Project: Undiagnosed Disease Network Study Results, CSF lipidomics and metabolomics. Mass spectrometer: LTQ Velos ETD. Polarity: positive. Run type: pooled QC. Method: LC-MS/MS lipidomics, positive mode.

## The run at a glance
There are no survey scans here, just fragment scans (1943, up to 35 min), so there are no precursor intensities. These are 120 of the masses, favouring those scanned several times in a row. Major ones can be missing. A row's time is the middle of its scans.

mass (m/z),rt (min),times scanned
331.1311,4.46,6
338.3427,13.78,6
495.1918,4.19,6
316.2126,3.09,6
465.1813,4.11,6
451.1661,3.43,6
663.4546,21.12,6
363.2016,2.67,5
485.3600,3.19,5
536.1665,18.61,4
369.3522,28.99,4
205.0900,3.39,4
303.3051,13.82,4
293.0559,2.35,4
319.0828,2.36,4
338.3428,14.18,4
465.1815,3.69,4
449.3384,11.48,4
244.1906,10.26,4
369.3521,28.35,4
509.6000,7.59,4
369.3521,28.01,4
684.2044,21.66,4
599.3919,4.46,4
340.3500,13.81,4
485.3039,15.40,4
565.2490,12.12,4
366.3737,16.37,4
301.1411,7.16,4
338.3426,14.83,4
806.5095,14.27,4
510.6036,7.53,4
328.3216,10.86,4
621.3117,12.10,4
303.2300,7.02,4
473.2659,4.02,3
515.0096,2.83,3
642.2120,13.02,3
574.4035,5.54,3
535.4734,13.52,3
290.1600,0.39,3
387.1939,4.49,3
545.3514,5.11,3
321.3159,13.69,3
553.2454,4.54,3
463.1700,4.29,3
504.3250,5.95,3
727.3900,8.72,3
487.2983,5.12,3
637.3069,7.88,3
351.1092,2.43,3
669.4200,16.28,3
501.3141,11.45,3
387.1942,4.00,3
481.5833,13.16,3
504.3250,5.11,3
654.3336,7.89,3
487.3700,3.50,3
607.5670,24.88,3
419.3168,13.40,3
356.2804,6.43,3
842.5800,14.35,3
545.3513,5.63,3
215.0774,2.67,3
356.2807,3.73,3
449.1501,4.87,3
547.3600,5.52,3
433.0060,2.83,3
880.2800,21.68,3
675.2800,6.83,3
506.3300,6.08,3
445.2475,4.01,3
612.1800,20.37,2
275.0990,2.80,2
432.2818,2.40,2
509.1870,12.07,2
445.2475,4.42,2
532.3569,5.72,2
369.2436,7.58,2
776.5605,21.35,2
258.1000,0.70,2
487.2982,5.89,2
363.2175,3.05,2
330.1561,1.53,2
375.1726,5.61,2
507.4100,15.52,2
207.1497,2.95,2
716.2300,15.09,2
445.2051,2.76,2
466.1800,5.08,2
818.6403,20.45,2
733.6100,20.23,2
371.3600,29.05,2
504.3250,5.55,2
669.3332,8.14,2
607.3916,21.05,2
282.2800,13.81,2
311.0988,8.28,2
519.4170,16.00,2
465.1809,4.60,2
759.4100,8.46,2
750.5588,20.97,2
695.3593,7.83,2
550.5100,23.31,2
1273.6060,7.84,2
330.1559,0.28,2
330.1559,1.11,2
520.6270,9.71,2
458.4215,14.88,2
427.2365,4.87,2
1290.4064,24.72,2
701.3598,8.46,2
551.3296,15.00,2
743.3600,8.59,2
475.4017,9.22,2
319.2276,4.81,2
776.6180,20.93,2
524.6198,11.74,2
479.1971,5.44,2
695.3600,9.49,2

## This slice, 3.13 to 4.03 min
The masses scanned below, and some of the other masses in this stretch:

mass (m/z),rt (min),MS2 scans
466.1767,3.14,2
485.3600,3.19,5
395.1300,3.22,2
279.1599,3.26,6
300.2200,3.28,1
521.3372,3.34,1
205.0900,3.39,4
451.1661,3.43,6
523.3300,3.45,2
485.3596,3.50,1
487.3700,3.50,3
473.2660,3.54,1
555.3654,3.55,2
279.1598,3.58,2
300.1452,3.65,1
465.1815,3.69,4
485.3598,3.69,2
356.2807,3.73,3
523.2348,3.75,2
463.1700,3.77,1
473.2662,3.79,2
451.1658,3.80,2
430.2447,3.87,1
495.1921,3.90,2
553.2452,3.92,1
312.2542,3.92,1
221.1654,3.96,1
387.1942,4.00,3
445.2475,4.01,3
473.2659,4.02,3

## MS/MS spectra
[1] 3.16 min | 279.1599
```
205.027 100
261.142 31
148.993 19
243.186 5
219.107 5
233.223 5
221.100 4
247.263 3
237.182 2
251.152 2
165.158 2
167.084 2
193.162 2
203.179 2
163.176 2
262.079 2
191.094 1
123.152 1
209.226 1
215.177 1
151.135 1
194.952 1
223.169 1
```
Ion formula C16H23O4+; adduct and structure open. A better scan would help confirm this. Much of the strong signal is not assigned to this ion.

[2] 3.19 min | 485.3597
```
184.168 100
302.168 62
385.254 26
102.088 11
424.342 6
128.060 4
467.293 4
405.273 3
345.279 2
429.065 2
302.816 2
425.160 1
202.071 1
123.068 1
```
Ion formula C26H49N2O6+; adduct and structure open. A better scan would help confirm this.

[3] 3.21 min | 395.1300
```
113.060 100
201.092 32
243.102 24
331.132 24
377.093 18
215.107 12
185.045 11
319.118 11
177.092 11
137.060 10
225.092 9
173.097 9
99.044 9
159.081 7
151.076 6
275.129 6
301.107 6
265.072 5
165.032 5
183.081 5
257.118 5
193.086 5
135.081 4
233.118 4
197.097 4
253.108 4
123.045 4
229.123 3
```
Probably not a sample metabolite as such: calcium adduct ion, CaC17H27N2O4S+. Confidence 0.55.

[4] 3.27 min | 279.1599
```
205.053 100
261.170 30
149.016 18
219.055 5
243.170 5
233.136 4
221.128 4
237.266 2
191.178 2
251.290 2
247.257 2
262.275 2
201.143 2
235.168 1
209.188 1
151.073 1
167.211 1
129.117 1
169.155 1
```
Ion formula C16H23O4+; adduct and structure open. A better scan would help confirm this. Much of the strong signal is not assigned to this ion.

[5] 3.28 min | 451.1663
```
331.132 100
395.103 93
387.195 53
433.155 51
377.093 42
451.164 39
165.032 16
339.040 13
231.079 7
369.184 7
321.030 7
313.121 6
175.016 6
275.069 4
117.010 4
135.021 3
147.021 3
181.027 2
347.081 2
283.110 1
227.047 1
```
Formula candidates: C19H33O8P2+, score 0.41. Precursor loses H2O to 433.155, C4H8 to 395.103.

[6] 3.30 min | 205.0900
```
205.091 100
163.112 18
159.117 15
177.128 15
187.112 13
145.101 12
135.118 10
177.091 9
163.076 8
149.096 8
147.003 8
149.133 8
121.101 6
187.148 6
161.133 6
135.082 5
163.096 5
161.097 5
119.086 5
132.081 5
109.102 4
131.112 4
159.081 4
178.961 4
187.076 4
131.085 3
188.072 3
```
Fragments with one fitting formula: 145.101 C11H13+, 109.102 C8H13+.

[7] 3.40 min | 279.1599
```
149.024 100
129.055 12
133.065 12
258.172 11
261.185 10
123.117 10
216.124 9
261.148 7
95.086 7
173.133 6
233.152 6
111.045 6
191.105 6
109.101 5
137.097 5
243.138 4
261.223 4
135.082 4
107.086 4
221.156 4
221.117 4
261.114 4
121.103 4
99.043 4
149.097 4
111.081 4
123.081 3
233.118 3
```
Ion C16H23O4+, likely [M+H]+ of C16H22O4; structure open. Confidence 0.87. Likely class: Benzene and substituted derivatives.
Ranked candidates for C16H22O4 [M+H]+:
- Dibutyl phthalate, CCCCOC(=O)c1ccccc1C(=O)OCCCC (11%)
- Diisobutyl phthalate, CC(C)COC(=O)c1ccccc1C(=O)OCC(C)C (3%)
- other (86%)
Assigned peaks:
- m/z 95.086 C7H11+
- m/z 109.101 C8H13+
- m/z 111.045 C6H7O2+
- m/z 123.117 C9H15+
- m/z 129.055 C6H9O3+
- m/z 133.065 C9H9O+
- m/z 137.097 C9H13O+
- m/z 149.024 C8H5O3+
- m/z 173.133 C13H17+
- m/z 243.138 C16H19O2+ (loss of 2 H2O)

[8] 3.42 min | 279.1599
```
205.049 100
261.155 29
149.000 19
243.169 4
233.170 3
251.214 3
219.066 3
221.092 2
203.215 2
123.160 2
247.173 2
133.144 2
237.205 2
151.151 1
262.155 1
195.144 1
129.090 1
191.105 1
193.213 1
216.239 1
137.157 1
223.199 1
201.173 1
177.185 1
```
Ion formula C16H23O4+; adduct and structure open. A better scan would help confirm this. Much of the strong signal is not assigned to this ion.

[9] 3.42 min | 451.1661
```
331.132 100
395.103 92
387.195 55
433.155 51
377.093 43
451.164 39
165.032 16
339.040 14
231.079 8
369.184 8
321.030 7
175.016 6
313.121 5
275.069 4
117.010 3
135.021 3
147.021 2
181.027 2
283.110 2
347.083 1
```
Formula candidates: C19H33O8P2+, score 0.54. If right, neutral C19H32O8P2, [M+H]+. Under C19H33O8P2+: fragment formulas: 433.155 C19H31O7P2+, 395.103 C15H25O8P2+, 377.093 C15H23O7P2+, 369.184 C19H30O5P+, 339.040 C11H17O8P2+, 321.030 C11H15O7P2+, 313.121 C15H22O5P+, 231.079 C10H16O4P+, 175.016 C6H8O4P+, 165.032 C5H10O4P+. Precursor loses H2O to 433.155, C4H8 to 395.103.

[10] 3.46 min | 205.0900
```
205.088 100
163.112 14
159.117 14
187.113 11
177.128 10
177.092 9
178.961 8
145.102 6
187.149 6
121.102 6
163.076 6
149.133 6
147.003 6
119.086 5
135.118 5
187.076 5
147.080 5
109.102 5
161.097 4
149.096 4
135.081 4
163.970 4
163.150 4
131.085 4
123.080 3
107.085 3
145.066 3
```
Fragments with one fitting formula: 109.102 C8H13+.

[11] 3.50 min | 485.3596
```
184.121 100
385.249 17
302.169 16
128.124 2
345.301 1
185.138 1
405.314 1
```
Ion C26H49N2O6+, likely [M+H]+ of C26H48N2O6; structure open. A better scan would help confirm this. Confidence 0.84.
Ranked candidates for C26H48N2O6 [M+H]+:
- CC1(C)CC(OC(=O)CCC(=O)OC2CC(C)(C)N(CCO)C(C)(C)C2)CC(C)(C)N1CCO (18%)
- CC1(C)CC(O)CC(C)(C)N1CCOC(=O)CCC(=O)OCCN1C(C)(C)CC(O)CC1(C)C (in silico) (7%)
- CCON1C(C)(C)CC(OC(=O)CCC(=O)OC2CC(C)(C)N(OCC)C(C)(C)C2)CC1(C)C (5%)
- CC(O)N1C(C)(C)CC(OC(=O)CCC(=O)OC2CC(C)(C)N(C(C)O)C(C)(C)C2)CC1(C)C (4%)
- other (66%)

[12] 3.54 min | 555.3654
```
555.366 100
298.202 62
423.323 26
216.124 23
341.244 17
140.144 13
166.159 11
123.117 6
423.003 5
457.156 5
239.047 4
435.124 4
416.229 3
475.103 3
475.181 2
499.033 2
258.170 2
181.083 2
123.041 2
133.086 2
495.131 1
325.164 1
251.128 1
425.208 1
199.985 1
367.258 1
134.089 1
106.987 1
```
Formula candidates: C29H51N2O8+, score 0.60. Under C29H51N2O8+: fragments: 423.323 C24H43N2O4+, 416.229 C20H34NO8+, 341.244 C18H33N2O4+, 298.202 C16H28NO4+, 216.124 C10H18NO4+, 166.159 C11H20N+, 140.144 C9H18N+, 123.117 C9H15+. Precursor loses C5H8O4 to 423.323.

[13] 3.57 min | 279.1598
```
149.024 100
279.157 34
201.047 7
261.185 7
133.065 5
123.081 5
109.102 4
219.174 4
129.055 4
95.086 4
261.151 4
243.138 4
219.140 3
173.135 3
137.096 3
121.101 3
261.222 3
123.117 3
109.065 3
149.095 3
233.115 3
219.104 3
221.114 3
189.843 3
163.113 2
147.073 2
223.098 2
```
Ion C16H23O4+, likely [M+H]+ of C16H22O4; structure open. Confidence 1.00. Likely class: Benzene and substituted derivatives.
Assigned peaks:
- m/z 95.086 C7H11+
- m/z 109.102 C8H13+
- m/z 123.081 C8H11O+
- m/z 129.055 C6H9O3+
- m/z 133.065 C9H9O+
- m/z 149.024 C8H5O3+
- m/z 279.157 C16H23O4+ (precursor)

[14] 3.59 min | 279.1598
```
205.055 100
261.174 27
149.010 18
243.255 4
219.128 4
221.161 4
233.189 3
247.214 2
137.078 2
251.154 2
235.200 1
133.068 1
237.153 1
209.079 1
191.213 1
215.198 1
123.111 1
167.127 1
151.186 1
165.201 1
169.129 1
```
Ion formula C16H23O4+; adduct and structure open. A better scan would help confirm this. Much of the strong signal is not assigned to this ion.

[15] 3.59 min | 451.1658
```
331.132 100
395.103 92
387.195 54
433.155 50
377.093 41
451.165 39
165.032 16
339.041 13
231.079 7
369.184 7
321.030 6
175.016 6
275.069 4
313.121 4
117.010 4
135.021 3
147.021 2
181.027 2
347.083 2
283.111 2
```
Formula candidates: C19H33O8P2+, score 0.70; C24H29NaO5P+, score 0.08. If right, neutral C19H32O8P2, [M+H]+. Under C19H33O8P2+: assigned product ions: 433.155 C19H31O7P2+, 395.103 C15H25O8P2+, 377.093 C15H23O7P2+, 369.184 C19H30O5P+, 339.041 C11H17O8P2+, 321.030 C11H15O7P2+, 313.121 C15H22O5P+, 231.079 C10H16O4P+, 175.016 C6H8O4P+, 165.032 C5H10O4P+. Precursor loses H2O to 433.155, C4H8 to 395.103.

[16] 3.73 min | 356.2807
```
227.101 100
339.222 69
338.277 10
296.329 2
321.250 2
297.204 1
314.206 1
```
Ion formula probably C20H38NO4+. A better scan would help confirm this. Much of the strong signal is not assigned to this ion.

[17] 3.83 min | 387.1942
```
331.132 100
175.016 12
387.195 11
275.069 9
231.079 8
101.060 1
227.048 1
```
Formula candidates: C19H32O6P+, score 0.52. If right, neutral C19H31O6P, [M+H]+. Under C19H32O6P+: fragment formulas: 331.132 C15H24O6P+, 275.069 C11H16O6P+, 231.079 C10H16O4P+, 175.016 C6H8O4P+. Precursor loses C4H8 to 331.132.

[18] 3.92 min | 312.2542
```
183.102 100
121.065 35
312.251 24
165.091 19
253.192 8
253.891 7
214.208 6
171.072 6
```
Tentatively NP-40, CC(C)(C)CC(C)(C)c1ccc(OCCOCCO)cc1 or a related isomer (C18H30O3, [M+NH4]+). Confidence 0.51.
Ranked candidates for C18H30O3 [M+NH4]+:
- NP-40, CC(C)(C)CC(C)(C)c1ccc(OCCOCCO)cc1 (44%)
- other (56%)
Assigned peaks:
- m/z 121.065 C8H9O+
- m/z 165.091 C10H13O2+
- m/z 183.102 C10H15O3+
- m/z 312.251 C18H34NO3+ (precursor)

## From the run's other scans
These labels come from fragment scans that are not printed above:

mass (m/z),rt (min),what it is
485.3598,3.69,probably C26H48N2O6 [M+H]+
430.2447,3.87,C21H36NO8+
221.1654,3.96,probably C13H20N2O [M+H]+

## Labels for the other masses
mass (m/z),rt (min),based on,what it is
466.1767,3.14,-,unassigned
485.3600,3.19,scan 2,probably C26H49N2O6+
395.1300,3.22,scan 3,probably a calcium adduct ion
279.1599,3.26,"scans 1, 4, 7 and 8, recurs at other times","probably C16H22O4 [M+H]+ (perhaps background, or a peak's tail)"
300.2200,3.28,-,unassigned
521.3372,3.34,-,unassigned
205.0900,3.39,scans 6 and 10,unassigned
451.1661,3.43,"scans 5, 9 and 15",unassigned
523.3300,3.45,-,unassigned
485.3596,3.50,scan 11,probably C26H48N2O6 [M+H]+
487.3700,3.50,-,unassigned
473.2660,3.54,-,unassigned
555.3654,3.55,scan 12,unassigned
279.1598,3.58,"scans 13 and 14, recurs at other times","probably C16H22O4 [M+H]+ (perhaps background, or a peak's tail)"
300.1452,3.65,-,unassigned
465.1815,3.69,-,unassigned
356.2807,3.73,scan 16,tentatively C20H38NO4+ (the spectrum may be mixed)
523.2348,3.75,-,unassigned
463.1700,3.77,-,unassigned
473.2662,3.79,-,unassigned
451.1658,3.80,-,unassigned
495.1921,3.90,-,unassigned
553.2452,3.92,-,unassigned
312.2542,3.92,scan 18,"tentatively NP-40 or an isomer, C18H30O3 [M+NH4]+, usually a lab contaminant"
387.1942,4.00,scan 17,unassigned
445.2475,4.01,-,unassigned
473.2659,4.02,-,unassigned